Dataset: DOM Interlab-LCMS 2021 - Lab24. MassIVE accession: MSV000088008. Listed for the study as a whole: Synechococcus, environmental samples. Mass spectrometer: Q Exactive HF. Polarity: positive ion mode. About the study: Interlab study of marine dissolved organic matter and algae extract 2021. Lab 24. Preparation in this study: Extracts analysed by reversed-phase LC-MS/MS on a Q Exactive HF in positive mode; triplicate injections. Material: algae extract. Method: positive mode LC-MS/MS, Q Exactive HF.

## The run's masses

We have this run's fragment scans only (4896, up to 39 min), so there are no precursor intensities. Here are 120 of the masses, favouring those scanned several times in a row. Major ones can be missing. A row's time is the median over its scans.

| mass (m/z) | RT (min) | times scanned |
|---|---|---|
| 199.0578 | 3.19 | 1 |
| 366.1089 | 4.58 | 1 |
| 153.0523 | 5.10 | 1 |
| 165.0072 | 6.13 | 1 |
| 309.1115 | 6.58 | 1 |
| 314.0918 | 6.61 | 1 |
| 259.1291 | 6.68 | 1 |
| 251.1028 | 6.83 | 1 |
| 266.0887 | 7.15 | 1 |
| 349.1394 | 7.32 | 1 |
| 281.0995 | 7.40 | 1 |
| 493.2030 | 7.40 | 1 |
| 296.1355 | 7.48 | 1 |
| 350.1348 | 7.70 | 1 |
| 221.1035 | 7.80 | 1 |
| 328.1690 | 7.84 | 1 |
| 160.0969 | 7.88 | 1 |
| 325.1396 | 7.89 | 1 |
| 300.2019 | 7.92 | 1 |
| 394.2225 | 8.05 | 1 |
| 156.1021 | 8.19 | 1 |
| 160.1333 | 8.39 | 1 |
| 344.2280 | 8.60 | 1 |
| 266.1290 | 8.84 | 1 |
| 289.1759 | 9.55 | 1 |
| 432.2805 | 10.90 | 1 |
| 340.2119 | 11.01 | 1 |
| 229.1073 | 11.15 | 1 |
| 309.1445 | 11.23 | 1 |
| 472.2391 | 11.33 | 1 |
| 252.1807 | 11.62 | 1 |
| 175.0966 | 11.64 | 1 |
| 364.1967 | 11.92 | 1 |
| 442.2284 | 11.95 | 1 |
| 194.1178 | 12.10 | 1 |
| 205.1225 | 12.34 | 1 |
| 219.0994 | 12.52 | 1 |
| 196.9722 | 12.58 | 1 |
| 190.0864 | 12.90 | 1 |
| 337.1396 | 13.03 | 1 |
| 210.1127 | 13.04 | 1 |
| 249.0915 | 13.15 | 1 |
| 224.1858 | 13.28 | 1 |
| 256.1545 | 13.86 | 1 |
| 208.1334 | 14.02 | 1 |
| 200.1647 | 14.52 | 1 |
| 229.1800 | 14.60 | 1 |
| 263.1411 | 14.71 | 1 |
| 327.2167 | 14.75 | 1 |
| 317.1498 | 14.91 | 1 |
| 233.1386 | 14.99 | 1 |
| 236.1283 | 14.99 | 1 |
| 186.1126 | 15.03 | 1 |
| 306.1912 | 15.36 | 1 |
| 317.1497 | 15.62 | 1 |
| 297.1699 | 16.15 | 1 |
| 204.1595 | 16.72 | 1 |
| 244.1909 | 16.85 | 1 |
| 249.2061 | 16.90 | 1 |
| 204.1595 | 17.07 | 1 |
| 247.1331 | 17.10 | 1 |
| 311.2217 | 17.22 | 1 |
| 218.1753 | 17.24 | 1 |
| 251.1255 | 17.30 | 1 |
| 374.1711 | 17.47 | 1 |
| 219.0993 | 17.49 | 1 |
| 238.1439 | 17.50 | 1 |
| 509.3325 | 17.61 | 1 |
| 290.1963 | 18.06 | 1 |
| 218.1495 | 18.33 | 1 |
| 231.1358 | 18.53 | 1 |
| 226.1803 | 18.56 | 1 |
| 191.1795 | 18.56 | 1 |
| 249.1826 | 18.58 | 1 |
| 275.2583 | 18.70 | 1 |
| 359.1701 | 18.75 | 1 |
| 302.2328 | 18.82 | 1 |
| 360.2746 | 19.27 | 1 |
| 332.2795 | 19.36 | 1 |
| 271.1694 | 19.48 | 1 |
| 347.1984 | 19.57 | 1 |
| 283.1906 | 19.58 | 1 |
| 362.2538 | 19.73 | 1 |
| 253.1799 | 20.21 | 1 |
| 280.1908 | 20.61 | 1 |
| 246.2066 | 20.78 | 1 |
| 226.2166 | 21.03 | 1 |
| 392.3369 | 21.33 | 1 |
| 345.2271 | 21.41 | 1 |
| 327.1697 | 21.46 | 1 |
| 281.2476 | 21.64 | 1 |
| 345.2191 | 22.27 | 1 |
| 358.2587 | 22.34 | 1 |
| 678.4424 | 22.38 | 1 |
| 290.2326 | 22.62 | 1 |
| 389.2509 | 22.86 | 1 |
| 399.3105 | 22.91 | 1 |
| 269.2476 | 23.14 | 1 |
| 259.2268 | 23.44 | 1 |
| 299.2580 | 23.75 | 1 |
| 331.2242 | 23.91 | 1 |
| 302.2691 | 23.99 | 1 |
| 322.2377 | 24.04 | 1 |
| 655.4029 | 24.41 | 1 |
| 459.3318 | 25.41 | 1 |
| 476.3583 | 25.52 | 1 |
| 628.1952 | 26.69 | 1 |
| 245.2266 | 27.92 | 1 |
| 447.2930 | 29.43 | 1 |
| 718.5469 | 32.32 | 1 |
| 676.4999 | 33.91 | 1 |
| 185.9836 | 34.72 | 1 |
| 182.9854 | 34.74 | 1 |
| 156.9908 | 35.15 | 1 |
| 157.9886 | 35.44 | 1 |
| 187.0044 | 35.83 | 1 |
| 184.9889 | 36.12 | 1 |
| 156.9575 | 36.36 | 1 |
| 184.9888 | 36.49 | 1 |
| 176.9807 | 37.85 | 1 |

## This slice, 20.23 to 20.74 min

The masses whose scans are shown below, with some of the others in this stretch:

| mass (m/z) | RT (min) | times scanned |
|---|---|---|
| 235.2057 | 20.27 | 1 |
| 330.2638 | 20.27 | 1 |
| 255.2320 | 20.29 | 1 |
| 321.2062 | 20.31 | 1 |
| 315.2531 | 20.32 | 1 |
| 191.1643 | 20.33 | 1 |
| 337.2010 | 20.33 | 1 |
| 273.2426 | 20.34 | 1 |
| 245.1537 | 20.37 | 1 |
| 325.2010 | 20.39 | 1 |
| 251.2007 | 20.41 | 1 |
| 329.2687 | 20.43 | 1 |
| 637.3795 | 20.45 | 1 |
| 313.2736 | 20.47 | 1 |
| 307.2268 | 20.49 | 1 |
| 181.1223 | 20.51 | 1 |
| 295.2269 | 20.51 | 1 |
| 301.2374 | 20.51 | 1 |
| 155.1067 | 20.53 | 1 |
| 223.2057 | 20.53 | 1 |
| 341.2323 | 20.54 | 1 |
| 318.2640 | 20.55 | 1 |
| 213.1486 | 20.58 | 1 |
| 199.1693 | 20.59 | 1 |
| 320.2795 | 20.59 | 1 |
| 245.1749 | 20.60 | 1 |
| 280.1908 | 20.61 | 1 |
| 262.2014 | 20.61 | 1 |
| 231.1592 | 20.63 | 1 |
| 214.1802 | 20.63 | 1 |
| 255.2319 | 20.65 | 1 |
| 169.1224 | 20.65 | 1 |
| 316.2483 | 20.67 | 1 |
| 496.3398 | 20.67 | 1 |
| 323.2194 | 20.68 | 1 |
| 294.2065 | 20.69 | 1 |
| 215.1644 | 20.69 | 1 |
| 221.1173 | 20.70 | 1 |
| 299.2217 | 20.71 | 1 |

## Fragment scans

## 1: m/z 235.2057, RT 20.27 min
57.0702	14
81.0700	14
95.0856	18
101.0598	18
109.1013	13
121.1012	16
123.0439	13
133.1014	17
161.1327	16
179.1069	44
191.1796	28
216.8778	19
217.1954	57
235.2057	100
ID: Composition C16H27O+; not identified further. Confidence 1.00.
Annotated peaks:
- 235.2057: C16H27O+ precursor
- 217.1954: C16H25+ loss of H2O
- 191.1796: C14H23+ loss of C2H4O
- 161.1327: C12H17+ loss of C4H10O
- 133.1014: C10H13+ loss of C6H14O
- 109.1013: C8H13+ loss of C8H14O
- 95.0856: C7H11+ loss of C9H16O
- 81.0700: C6H9+ loss of C10H18O
- 57.0702: C4H9+ loss of C12H18O

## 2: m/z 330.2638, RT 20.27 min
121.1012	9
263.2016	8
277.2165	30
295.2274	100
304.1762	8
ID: Likely formula C18H32O4 ([M+NH4]+, ion C18H36NO4+). Confidence 0.72.
Annotated peaks:
- 295.2274: C18H31O3+ loss of H2O + NH3
- 277.2165: C18H29O2+ loss of 2 H2O + NH3
- 263.2016: C17H27O2+

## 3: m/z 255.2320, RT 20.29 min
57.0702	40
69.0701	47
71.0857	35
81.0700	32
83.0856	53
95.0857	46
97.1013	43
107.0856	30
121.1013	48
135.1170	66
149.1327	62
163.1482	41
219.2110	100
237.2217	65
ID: Composition C16H31O2+; not identified further. Confidence 1.00.
Annotated peaks:
- 237.2217: C16H29O+ loss of H2O
- 219.2110: C16H27+ loss of 2 H2O
- 135.1170: C10H15+
- 107.0856: C8H11+
- 97.1013: C7H13+ loss of C9H18O2
- 95.0857: C7H11+ loss of C9H20O2
- 83.0856: C6H11+ loss of C10H20O2
- 81.0700: C6H9+ loss of C10H22O2
- 71.0857: C5H11+ loss of C11H20O2
- 69.0701: C5H9+ loss of C11H22O2
- 57.0702: C4H9+ loss of C12H22O2

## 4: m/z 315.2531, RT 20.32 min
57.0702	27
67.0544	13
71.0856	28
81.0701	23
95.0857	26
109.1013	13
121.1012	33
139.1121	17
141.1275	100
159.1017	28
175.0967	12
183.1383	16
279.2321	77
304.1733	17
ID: Composition C18H35O4+; not identified further. Confidence 1.00.
Annotated peaks:
- 279.2321: C18H31O2+ loss of 2 H2O
- 183.1383: C11H19O2+ loss of C7H16O2
- 175.0967: C8H15O4+ loss of C10H20
- 159.1017: C8H15O3+ loss of C10H20O
- 141.1275: C9H17O+ loss of C9H18O3
- 139.1121: C9H15O+ loss of C9H20O3
- 109.1013: C8H13+
- 95.0857: C7H11+
- 81.0701: C6H9+
- 71.0856: C5H11+
- 67.0544: C5H7+
- 57.0702: C4H9+

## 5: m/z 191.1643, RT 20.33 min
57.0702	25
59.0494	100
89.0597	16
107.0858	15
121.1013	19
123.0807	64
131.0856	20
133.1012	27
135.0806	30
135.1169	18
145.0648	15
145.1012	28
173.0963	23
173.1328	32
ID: Likely formula C10H22O3 ([M+H]+, ion C10H23O3+).

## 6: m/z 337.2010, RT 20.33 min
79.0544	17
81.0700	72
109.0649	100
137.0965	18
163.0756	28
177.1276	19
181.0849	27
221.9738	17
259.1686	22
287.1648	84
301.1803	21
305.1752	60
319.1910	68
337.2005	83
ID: Ion formula probably C19H29O5+. Confidence 0.87.
Annotated peaks:
- 337.2005: C19H29O5+ precursor
- 319.1910: C19H27O4+ loss of H2O
- 305.1752: C18H25O4+ loss of CH4O
- 301.1803: C19H25O3+ loss of 2 H2O
- 287.1648: C18H23O3+
- 259.1686: C17H23O2+ loss of C2H6O3
- 177.1276: C12H17O+ loss of C7H12O4
- 163.0756: C10H11O2+ loss of C9H18O3
- 137.0965: C9H13O+
- 109.0649: C7H9O+
- 81.0700: C6H9+
- 79.0544: C6H7+

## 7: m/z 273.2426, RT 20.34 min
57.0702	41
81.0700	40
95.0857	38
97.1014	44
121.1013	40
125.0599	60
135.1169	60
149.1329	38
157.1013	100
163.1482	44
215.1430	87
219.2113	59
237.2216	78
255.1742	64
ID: Likely formula C16H32O3 ([M+H]+, ion C16H33O3+).

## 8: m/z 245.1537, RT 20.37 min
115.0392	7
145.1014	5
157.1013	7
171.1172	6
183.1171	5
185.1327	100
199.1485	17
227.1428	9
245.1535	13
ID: Composition C16H21O2+; not identified further. Confidence 1.00.
Annotated peaks:
- 245.1535: C16H21O2+ precursor
- 227.1428: C16H19O+ loss of H2O
- 199.1485: C15H19+ loss of CH2O2
- 185.1327: C14H17+ loss of C2H4O2
- 183.1171: C14H15+ loss of C2H6O2
- 171.1172: C13H15+ loss of C3H6O2
- 157.1013: C12H13+ loss of C4H8O2
- 145.1014: C11H13+ loss of C5H8O2

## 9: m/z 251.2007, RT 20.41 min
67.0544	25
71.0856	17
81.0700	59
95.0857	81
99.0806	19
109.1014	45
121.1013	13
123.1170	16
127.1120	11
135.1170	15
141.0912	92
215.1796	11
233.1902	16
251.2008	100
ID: Composition C16H27O2+; not identified further. Confidence 1.00.
Annotated peaks:
- 251.2008: C16H27O2+ precursor
- 233.1902: C16H25O+ loss of H2O
- 215.1796: C16H23+ loss of 2 H2O
- 141.0912: C8H13O2+ loss of C8H14
- 135.1170: C10H15+ loss of C6H12O2
- 127.1120: C8H15O+ loss of C8H12O
- 123.1170: C9H15+ loss of C7H12O2
- 109.1014: C8H13+ loss of C8H14O2
- 99.0806: C6H11O+ loss of C10H16O
- 95.0857: C7H11+ loss of C9H16O2
- 81.0700: C6H9+ loss of C10H18O2
- 71.0856: C5H11+ loss of C11H16O2
- 67.0544: C5H7+ loss of C11H20O2

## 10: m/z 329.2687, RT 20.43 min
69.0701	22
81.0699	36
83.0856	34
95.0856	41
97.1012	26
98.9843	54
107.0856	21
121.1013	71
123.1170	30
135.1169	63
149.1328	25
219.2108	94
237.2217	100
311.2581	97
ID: Likely formula C19H36O4 ([M+H]+, ion C19H37O4+). Confidence 0.96. Likely class: Glycerolipids.
Annotated peaks:
- 311.2581: C19H35O3+ loss of H2O
- 237.2217: C16H29O+ loss of C3H8O3
- 219.2108: C16H27+
- 149.1328: C11H17+
- 135.1169: C10H15+
- 123.1170: C9H15+
- 107.0856: C8H11+
- 97.1012: C7H13+
- 95.0856: C7H11+
- 83.0856: C6H11+
- 81.0699: C6H9+
- 69.0701: C5H9+

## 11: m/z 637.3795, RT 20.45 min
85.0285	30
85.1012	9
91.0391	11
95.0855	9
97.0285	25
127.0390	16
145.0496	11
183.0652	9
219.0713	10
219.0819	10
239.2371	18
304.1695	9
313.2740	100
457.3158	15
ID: Ion formula probably C31H57O13+.
Annotated peaks:
- 457.3158: C25H45O7+ loss of C6H12O6
- 313.2740: C19H37O3+
- 239.2371: C16H31O+
- 183.0652: C9H11O4+
- 145.0496: C6H9O4+
- 127.0390: C6H7O3+
- 97.0285: C5H5O2+
- 95.0855: C7H11+
- 91.0391: C3H7O3+
- 85.1012: C6H13+
- 85.0285: C4H5O2+

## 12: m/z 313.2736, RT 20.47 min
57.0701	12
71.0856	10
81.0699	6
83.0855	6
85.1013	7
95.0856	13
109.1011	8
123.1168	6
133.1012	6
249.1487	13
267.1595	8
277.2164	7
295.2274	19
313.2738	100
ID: Composition C19H37O3+; not identified further. Confidence 1.00.
Annotated peaks:
- 313.2738: C19H37O3+ precursor
- 133.1012: C10H13+
- 123.1168: C9H15+ loss of C10H22O3
- 109.1011: C8H13+
- 95.0856: C7H11+
- 85.1013: C6H13+
- 83.0855: C6H11+
- 81.0699: C6H9+
- 71.0856: C5H11+
- 57.0701: C4H9+

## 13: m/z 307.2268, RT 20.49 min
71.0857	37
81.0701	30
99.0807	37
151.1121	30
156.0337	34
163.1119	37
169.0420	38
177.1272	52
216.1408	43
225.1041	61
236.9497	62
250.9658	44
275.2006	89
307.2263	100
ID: Composition C19H31O3+; not identified further. Confidence 1.00.
Annotated peaks:
- 307.2263: C19H31O3+ precursor
- 275.2006: C18H27O2+ loss of CH4O
- 177.1272: C12H17O+ loss of C7H14O2
- 163.1119: C11H15O+ loss of C8H16O2
- 151.1121: C10H15O+ loss of C9H16O2
- 99.0807: C6H11O+
- 81.0701: C6H9+
- 71.0857: C5H11+

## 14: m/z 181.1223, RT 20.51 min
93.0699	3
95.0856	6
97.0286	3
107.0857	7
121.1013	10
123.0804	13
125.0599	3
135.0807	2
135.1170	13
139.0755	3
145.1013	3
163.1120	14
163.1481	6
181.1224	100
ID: Composition C11H17O2+; not identified further. Confidence 1.00.
Annotated peaks:
- 181.1224: C11H17O2+ precursor
- 163.1120: C11H15O+ loss of H2O
- 145.1013: C11H13+ loss of 2 H2O
- 139.0755: C8H11O2+ loss of C3H6
- 135.1170: C10H15+ loss of CH2O2
- 135.0807: C9H11O+ loss of C2H6O
- 125.0599: C7H9O2+ loss of C4H8
- 123.0804: C8H11O+ loss of C3H6O
- 107.0857: C8H11+ loss of C3H6O2
- 97.0286: C5H5O2+ loss of C6H12
- 95.0856: C7H11+ loss of C4H6O2
- 93.0699: C7H9+ loss of C4H8O2
Structure candidates for C11H16O2 [M+H]+, most likely first:
- Dihydroactinidiolide, CC1(C)CCCC2(C)OC(=O)C=C12 9%
- CC1=C(C)C2(C)CC(=O)OC2(C)C1 4%
- other 87%

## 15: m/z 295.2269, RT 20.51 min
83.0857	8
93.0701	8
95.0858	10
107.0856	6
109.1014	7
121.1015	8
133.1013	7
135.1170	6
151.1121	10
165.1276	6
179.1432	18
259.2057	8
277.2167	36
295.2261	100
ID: Composition C18H31O3+; not identified further. Confidence 1.00.
Annotated peaks:
- 295.2261: C18H31O3+ precursor
- 277.2167: C18H29O2+ loss of H2O
- 259.2057: C18H27O+ loss of 2 H2O
- 179.1432: C12H19O+ loss of C6H12O2
- 165.1276: C11H17O+ loss of C7H14O2
- 151.1121: C10H15O+ loss of C8H16O2
- 135.1170: C10H15+ loss of C8H16O3
- 133.1013: C10H13+ loss of C8H18O3
- 109.1014: C8H13+ loss of C10H18O3
- 107.0856: C8H11+ loss of C10H20O3
- 95.0858: C7H11+
- 93.0701: C7H9+
- 83.0857: C6H11+

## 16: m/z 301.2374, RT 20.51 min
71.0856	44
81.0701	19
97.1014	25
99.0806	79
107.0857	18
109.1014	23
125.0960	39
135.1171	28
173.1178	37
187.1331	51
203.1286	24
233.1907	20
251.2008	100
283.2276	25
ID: Likely formula C17H32O4 ([M+H]+, ion C17H33O4+). Confidence 0.94.
Annotated peaks:
- 283.2276: C17H31O3+ loss of H2O
- 251.2008: C16H27O2+
- 233.1907: C16H25O+
- 203.1286: C10H19O4+ loss of C7H14
- 187.1331: C10H19O3+ loss of C7H14O
- 173.1178: C9H17O3+ loss of C8H16O
- 135.1171: C10H15+
- 125.0960: C8H13O+ loss of C9H20O3
- 109.1014: C8H13+ loss of C9H20O4
- 107.0857: C8H11+
- 99.0806: C6H11O+
- 97.1014: C7H13+
- 81.0701: C6H9+
- 71.0856: C5H11+

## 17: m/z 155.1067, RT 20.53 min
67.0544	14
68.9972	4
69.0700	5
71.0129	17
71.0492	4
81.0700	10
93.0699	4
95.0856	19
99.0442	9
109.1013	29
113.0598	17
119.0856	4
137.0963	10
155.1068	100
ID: Likely formula C9H14O2 ([M+H]+, ion C9H15O2+). Confidence 0.95.
Annotated peaks:
- 155.1068: C9H15O2+ precursor
- 137.0963: C9H13O+ loss of H2O
- 119.0856: C9H11+ loss of 2 H2O
- 113.0598: C6H9O2+ loss of C3H6
- 109.1013: C8H13+ loss of CH2O2
- 99.0442: C5H7O2+ loss of C4H8
- 95.0856: C7H11+ loss of C2H4O2
- 93.0699: C7H9+ loss of C2H6O2
- 81.0700: C6H9+ loss of C3H6O2
- 71.0492: C4H7O+ loss of C5H8O
- 71.0129: C3H3O2+ loss of C6H12
- 69.0700: C5H9+ loss of C4H6O2
- 68.9972: C3HO2+ loss of C6H14
- 67.0544: C5H7+ loss of C4H8O2
Structure candidates for C9H14O2 [M+H]+, most likely first:
- 3-hydroxy-4-propan-2-ylcyclohex-2-en-1-one, CC(C)C1CCC(=O)C=C1O 7%
- other 93%

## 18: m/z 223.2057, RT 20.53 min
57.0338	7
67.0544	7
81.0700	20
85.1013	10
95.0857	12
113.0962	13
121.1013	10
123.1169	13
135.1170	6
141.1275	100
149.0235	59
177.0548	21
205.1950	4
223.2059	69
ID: Likely formula C15H26O ([M+H]+, ion C15H27O+). Confidence 0.88.
Annotated peaks:
- 223.2059: C15H27O+ precursor
- 205.1950: C15H25+ loss of H2O
- 141.1275: C9H17O+ loss of C6H10
- 135.1170: C10H15+ loss of C5H12O
- 123.1169: C9H15+ loss of C6H12O
- 113.0962: C7H13O+ loss of C8H14
- 95.0857: C7H11+ loss of C8H16O
- 85.1013: C6H13+ loss of C9H14O
- 81.0700: C6H9+ loss of C9H18O
- 67.0544: C5H7+ loss of C10H20O
- 57.0338: C3H5O+ loss of C12H22
Structure candidates for C15H26O [M+H]+, most likely first:
- CCCCCCC(=O)C=CC1CCCCC1 (in silico) 7%
- pentadeca-12,14-dien-7-one, C=CC=CCCCCC(=O)CCCCCC 4%
- other 89%

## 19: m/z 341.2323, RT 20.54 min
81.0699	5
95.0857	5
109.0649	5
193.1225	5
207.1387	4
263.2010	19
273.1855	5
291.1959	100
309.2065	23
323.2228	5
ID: Composition C19H33O5+; not identified further. Confidence 1.00.
Annotated peaks:
- 323.2228: C19H31O4+ loss of H2O
- 309.2065: C18H29O4+ loss of CH4O
- 291.1959: C18H27O3+
- 273.1855: C18H25O2+
- 263.2010: C17H27O2+ loss of C2H6O3
- 207.1387: C13H19O2+ loss of C6H14O3
- 193.1225: C12H17O2+ loss of C7H16O3
- 109.0649: C7H9O+
- 95.0857: C7H11+
- 81.0699: C6H9+

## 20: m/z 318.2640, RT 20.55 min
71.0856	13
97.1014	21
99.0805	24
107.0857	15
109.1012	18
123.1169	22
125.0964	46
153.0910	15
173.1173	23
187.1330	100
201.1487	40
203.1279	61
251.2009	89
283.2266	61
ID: Appears at about the same time as scan 16, and the two masses fit one molecule, C17H32O4, as [M+H]+ there and [M+NH4]+ here. That would make the ion C17H36NO4+.
Annotated peaks:
- 283.2266: C17H31O3+ loss of H2O + NH3
- 251.2009: C16H27O2+
- 203.1279: C10H19O4+ loss of C7H17N
- 201.1487: C11H21O3+ loss of C6H15NO
- 187.1330: C10H19O3+ loss of C7H17NO
- 173.1173: C9H17O3+ loss of C8H19NO
- 153.0910: C9H13O2+
- 125.0964: C8H13O+
- 123.1169: C9H15+
- 109.1012: C8H13+
- 107.0857: C8H11+
- 99.0805: C6H11O+
- 97.1014: C7H13+
- 71.0856: C5H11+

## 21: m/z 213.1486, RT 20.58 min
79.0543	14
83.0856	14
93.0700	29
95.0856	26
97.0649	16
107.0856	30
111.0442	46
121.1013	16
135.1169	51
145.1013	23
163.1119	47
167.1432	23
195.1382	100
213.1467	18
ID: Composition C12H21O3+; not identified further. Confidence 1.00.
Annotated peaks:
- 213.1467: C12H21O3+ precursor
- 195.1382: C12H19O2+ loss of H2O
- 167.1432: C11H19O+ loss of CH2O2
- 163.1119: C11H15O+
- 145.1013: C11H13+
- 135.1169: C10H15+ loss of C2H6O3
- 111.0442: C6H7O2+ loss of C6H14O
- 107.0856: C8H11+ loss of C4H10O3
- 97.0649: C6H9O+ loss of C6H12O2
- 95.0856: C7H11+ loss of C5H10O3
- 93.0700: C7H9+ loss of C5H12O3
- 83.0856: C6H11+ loss of C6H10O3
- 79.0543: C6H7+ loss of C6H14O3

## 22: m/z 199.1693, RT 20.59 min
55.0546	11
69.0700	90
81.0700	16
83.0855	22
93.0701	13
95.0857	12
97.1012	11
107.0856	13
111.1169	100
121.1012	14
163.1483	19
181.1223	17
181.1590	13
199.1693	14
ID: Composition C12H23O2+; not identified further. Confidence 1.00.
Annotated peaks:
- 199.1693: C12H23O2+ precursor
- 181.1590: C12H21O+ loss of H2O
- 163.1483: C12H19+ loss of 2 H2O
- 111.1169: C8H15+ loss of C4H8O2
- 107.0856: C8H11+
- 97.1012: C7H13+ loss of C5H10O2
- 95.0857: C7H11+ loss of C5H12O2
- 93.0701: C7H9+
- 83.0855: C6H11+ loss of C6H12O2
- 81.0700: C6H9+ loss of C6H14O2
- 69.0700: C5H9+ loss of C7H14O2
- 55.0546: C4H7+ loss of C8H16O2

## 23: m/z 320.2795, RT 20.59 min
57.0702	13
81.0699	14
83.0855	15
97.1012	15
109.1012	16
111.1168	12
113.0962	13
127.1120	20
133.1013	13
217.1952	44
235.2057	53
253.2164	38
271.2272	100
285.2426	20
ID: Likely formula C17H34O4 ([M+NH4]+, ion C17H38NO4+). Confidence 0.97.
Annotated peaks:
- 285.2426: C17H33O3+ loss of H2O + NH3
- 271.2272: C16H31O3+
- 253.2164: C16H29O2+
- 235.2057: C16H27O+
- 217.1952: C16H25+
- 133.1013: C10H13+
- 127.1120: C8H15O+
- 113.0962: C7H13O+
- 111.1168: C8H15+
- 109.1012: C8H13+
- 97.1012: C7H13+
- 83.0855: C6H11+
- 81.0699: C6H9+
- 57.0702: C4H9+

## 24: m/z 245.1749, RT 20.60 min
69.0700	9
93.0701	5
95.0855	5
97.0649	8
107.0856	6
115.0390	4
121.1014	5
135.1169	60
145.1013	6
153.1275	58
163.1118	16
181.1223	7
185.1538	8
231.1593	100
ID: Likely formula C13H24O4 ([M+H]+, ion C13H25O4+). Confidence 1.00.
Annotated peaks:
- 231.1593: C12H23O4+ loss of CH2
- 185.1538: C11H21O2+ loss of C2H4O2
- 181.1223: C11H17O2+
- 163.1118: C11H15O+
- 153.1275: C10H17O+ loss of C3H8O3
- 145.1013: C11H13+
- 135.1169: C10H15+
- 115.0390: C5H7O3+ loss of C8H18O
- 107.0856: C8H11+
- 97.0649: C6H9O+ loss of C7H16O3
- 95.0855: C7H11+ loss of C6H14O4
- 93.0701: C7H9+
- 69.0700: C5H9+ loss of C8H16O4
Structure candidates for C13H24O4 [M+H]+, most likely first:
- Dimethyl undecanedioate, COC(=O)CCCCCCCCCC(=O)OC 14%
- 12-methoxy-12-oxododecanoic acid, COC(=O)CCCCCCCCCCC(=O)O 4%
- other 82%

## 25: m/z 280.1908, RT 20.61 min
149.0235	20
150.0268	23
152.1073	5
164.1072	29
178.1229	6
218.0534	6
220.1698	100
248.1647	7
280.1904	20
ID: Ion formula probably C16H26NO3+. Confidence 0.80.
Annotated peaks:
- 280.1904: C16H26NO3+ precursor
- 248.1647: C15H22NO2+ loss of CH4O
- 220.1698: C14H22NO+ loss of C2H4O2
- 178.1229: C11H16NO+ loss of C5H10O2
- 164.1072: C10H14NO+ loss of C6H12O2
- 152.1073: C9H14NO+ loss of C7H12O2
- 149.0235: C8H5O3+

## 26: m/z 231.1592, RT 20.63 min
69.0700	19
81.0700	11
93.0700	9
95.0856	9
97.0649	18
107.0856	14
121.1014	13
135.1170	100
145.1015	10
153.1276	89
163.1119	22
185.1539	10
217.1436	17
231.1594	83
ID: Composition C12H23O4+; not identified further. Confidence 1.00.
Annotated peaks:
- 231.1594: C12H23O4+ precursor
- 217.1436: C11H21O4+ loss of CH2
- 185.1539: C11H21O2+ loss of CH2O2
- 163.1119: C11H15O+
- 153.1276: C10H17O+ loss of C2H6O3
- 145.1015: C11H13+
- 135.1170: C10H15+
- 107.0856: C8H11+
- 97.0649: C6H9O+ loss of C6H14O3
- 95.0856: C7H11+ loss of C5H12O4
- 93.0700: C7H9+
- 81.0700: C6H9+ loss of C6H14O4
- 69.0700: C5H9+ loss of C7H14O4

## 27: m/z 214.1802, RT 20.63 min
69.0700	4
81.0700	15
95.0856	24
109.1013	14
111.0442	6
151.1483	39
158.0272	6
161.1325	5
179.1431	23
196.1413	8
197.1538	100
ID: Composition C12H24NO2+; not identified further. Confidence 0.99.
Annotated peaks:
- 197.1538: C12H21O2+ loss of NH3
- 179.1431: C12H19O+ loss of H2O + NH3
- 161.1325: C12H17+ loss of 2 H2O + NH3
- 151.1483: C11H19+ loss of CH5NO2
- 111.0442: C6H7O2+
- 109.1013: C8H13+ loss of C4H11NO2
- 95.0856: C7H11+ loss of C5H13NO2
- 81.0700: C6H9+ loss of C6H15NO2
- 69.0700: C5H9+ loss of C7H15NO2

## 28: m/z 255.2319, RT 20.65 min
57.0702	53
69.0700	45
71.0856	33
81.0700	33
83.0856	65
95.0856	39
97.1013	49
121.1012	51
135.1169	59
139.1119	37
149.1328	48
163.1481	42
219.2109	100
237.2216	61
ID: Composition C16H31O2+; not identified further. Confidence 1.00.
Annotated peaks:
- 237.2216: C16H29O+ loss of H2O
- 219.2109: C16H27+ loss of 2 H2O
- 139.1119: C9H15O+ loss of C7H16O
- 135.1169: C10H15+
- 97.1013: C7H13+ loss of C9H18O2
- 95.0856: C7H11+ loss of C9H20O2
- 83.0856: C6H11+ loss of C10H20O2
- 81.0700: C6H9+ loss of C10H22O2
- 71.0856: C5H11+ loss of C11H20O2
- 69.0700: C5H9+ loss of C11H22O2
- 57.0702: C4H9+ loss of C12H22O2

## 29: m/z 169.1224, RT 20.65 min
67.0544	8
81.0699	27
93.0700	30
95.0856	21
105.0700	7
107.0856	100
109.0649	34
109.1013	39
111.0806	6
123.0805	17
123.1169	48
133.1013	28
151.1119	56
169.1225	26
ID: Likely formula C10H16O2 ([M+H]+, ion C10H17O2+). Confidence 0.96.
Annotated peaks:
- 169.1225: C10H17O2+ precursor
- 151.1119: C10H15O+ loss of H2O
- 133.1013: C10H13+ loss of 2 H2O
- 123.1169: C9H15+ loss of CH2O2
- 123.0805: C8H11O+ loss of C2H6O
- 111.0806: C7H11O+ loss of C3H6O
- 109.1013: C8H13+ loss of C2H4O2
- 109.0649: C7H9O+ loss of C3H8O
- 107.0856: C8H11+ loss of C2H6O2
- 105.0700: C8H9+
- 95.0856: C7H11+ loss of C3H6O2
- 93.0700: C7H9+ loss of C3H8O2
- 81.0699: C6H9+ loss of C4H8O2
- 67.0544: C5H7+ loss of C5H10O2

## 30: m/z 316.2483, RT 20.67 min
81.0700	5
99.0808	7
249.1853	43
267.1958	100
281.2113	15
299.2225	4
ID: Composition C17H34NO4+; not identified further. Confidence 1.00.
Annotated peaks:
- 299.2225: C17H31O4+ loss of NH3
- 281.2113: C17H29O3+ loss of H2O + NH3
- 267.1958: C16H27O3+
- 249.1853: C16H25O2+
- 99.0808: C6H11O+
- 81.0700: C6H9+

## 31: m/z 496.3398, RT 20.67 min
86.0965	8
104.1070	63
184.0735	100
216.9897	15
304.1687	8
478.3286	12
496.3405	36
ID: [M+H]+ of LPC 16:0, C24H50NO7P (rule-based lipid annotation).
Annotated peaks:
- 496.3405: C24H51NO7P+ precursor
- 478.3286: C24H49NO6P+ loss of H2O
- 184.0735: C5H15NO4P+
- 104.1070: C5H14NO+
- 86.0965: C5H12N+

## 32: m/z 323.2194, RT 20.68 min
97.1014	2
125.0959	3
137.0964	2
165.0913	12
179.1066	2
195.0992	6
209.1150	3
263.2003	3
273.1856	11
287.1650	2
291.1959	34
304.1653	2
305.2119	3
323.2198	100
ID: Composition C17H32NaO4+; not identified further. This ion alone may not settle the call.

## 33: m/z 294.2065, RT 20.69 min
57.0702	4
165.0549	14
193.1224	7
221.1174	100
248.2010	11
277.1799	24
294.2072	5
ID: Composition C17H28NO3+; not identified further. Confidence 1.00.
Annotated peaks:
- 294.2072: C17H28NO3+ precursor
- 277.1799: C17H25O3+ loss of NH3
- 248.2010: C16H26NO+ loss of CH2O2
- 221.1174: C13H17O3+ loss of C4H11N
- 193.1224: C12H17O2+ loss of C5H11NO
- 165.0549: C9H9O3+ loss of C8H19N
- 57.0702: C4H9+

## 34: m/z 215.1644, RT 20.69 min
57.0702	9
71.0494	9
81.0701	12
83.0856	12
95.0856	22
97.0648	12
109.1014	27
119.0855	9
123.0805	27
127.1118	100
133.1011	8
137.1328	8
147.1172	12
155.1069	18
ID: Likely formula C12H22O3 ([M+H]+, ion C12H23O3+). Confidence 0.94.
Annotated peaks:
- 155.1069: C9H15O2+ loss of C3H8O
- 147.1172: C11H15+
- 137.1328: C10H17+ loss of C2H6O3
- 133.1011: C10H13+
- 127.1118: C8H15O+ loss of C4H8O2
- 119.0855: C9H11+
- 109.1014: C8H13+ loss of C4H10O3
- 97.0648: C6H9O+ loss of C6H14O2
- 95.0856: C7H11+ loss of C5H12O3
- 83.0856: C6H11+ loss of C6H12O3
- 81.0701: C6H9+ loss of C6H14O3
- 71.0494: C4H7O+ loss of C8H16O2
- 57.0702: C4H9+ loss of C8H14O3

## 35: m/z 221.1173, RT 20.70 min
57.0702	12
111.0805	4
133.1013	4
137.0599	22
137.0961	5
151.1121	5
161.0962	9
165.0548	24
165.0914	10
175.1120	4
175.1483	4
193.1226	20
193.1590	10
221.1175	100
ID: Composition C13H17O3+; not identified further. Confidence 1.00.
Annotated peaks:
- 221.1175: C13H17O3+ precursor
- 193.1226: C12H17O2+ loss of CO
- 175.1120: C12H15O+ loss of CH2O2
- 165.0914: C10H13O2+ loss of C3H4O
- 165.0548: C9H9O3+ loss of C4H8
- 161.0962: C11H13O+ loss of C2H4O2
- 151.1121: C10H15O+ loss of C3H2O2
- 137.0961: C9H13O+ loss of C4H4O2
- 137.0599: C8H9O2+ loss of C5H8O
- 133.1013: C10H13+ loss of C3H4O3
- 111.0805: C7H11O+ loss of C6H6O2
- 57.0702: C4H9+ loss of C9H8O3

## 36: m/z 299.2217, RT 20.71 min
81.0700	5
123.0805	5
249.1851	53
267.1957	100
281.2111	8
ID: Likely formula C17H30O4 ([M+H]+, ion C17H31O4+). Confidence 0.96.
Annotated peaks:
- 281.2111: C17H29O3+ loss of H2O
- 267.1957: C16H27O3+ loss of CH4O
- 249.1851: C16H25O2+
- 123.0805: C8H11O+ loss of C9H20O3
- 81.0700: C6H9+

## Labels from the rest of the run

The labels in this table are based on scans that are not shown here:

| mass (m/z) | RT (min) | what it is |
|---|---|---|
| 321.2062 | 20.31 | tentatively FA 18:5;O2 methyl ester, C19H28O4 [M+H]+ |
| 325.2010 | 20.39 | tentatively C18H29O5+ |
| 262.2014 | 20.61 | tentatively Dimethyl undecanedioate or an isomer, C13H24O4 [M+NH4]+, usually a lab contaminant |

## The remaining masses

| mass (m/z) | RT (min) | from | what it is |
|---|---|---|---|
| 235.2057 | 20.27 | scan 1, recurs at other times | C16H27O+ (perhaps background, or a peak's tail) |
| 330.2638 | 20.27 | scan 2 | probably C18H32O4 [M+NH4]+ |
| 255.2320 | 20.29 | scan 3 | C16H31O2+ |
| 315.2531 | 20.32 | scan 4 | C18H35O4+ |
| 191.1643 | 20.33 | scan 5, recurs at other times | probably C10H22O3 [M+H]+ (perhaps background, or a peak's tail) |
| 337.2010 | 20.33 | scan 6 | tentatively C19H29O5+ |
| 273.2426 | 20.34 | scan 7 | probably C16H32O3 [M+H]+ |
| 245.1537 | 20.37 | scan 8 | C16H21O2+ |
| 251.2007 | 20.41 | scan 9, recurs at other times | C16H27O2+ (perhaps background, or a peak's tail) |
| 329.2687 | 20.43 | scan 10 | probably C19H36O4 [M+H]+ |
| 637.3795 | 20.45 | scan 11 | tentatively C31H57O13+ |
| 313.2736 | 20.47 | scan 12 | C19H37O3+ |
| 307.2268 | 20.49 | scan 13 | C19H31O3+ |
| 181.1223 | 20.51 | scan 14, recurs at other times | C11H17O2+ (perhaps background, or a peak's tail) |
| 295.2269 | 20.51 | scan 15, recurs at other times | C18H31O3+ (perhaps background, or a peak's tail) |
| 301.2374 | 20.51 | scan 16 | probably C17H32O4 [M+H]+ |
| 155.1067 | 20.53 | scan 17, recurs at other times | probably C9H14O2 [M+H]+ (perhaps background, or a peak's tail) |
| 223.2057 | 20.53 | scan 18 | probably C15H26O [M+H]+ |
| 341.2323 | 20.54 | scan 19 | C19H33O5+ |
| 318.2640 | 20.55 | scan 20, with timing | probably [M+NH4]+ of the molecule that gives 301.2374 (C17H32O4) |
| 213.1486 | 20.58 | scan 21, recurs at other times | C12H21O3+ (perhaps background, or a peak's tail) |
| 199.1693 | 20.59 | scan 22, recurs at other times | C12H23O2+ (perhaps background, or a peak's tail) |
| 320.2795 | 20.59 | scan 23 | probably C17H34O4 [M+NH4]+ |
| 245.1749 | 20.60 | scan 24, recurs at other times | probably C13H24O4 [M+H]+ (perhaps background, or a peak's tail) |
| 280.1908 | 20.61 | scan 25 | tentatively C16H26NO3+ |
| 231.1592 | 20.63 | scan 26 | C12H23O4+ |
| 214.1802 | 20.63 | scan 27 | C12H24NO2+ |
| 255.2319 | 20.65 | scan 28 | C16H31O2+ |
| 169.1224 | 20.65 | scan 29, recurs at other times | probably C10H16O2 [M+H]+ (perhaps background, or a peak's tail) |
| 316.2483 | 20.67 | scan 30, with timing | probably [M+NH4]+ of the molecule that gives 299.2217 (C17H30O4) |
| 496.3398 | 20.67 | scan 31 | LPC 16:0, C24H50NO7P [M+H]+ |
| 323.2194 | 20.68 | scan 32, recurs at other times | probably C17H32NaO4+ (perhaps background, or a peak's tail) |
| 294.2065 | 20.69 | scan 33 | C17H28NO3+ |
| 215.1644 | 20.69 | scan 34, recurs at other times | probably C12H22O3 [M+H]+ (perhaps background, or a peak's tail) |
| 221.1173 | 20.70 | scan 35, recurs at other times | C13H17O3+ (perhaps background, or a peak's tail) |
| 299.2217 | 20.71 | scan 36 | probably C17H30O4 [M+H]+ |

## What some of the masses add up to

- At 20.51 min, 2 masses probably come from one molecule, C17H32O4: 301.2374 [M+H]+ and 318.2640 [M+NH4]+.
- At 20.71 min, 2 masses probably come from one molecule, C17H30O4: 299.2217 [M+H]+ and 316.2483 [M+NH4]+.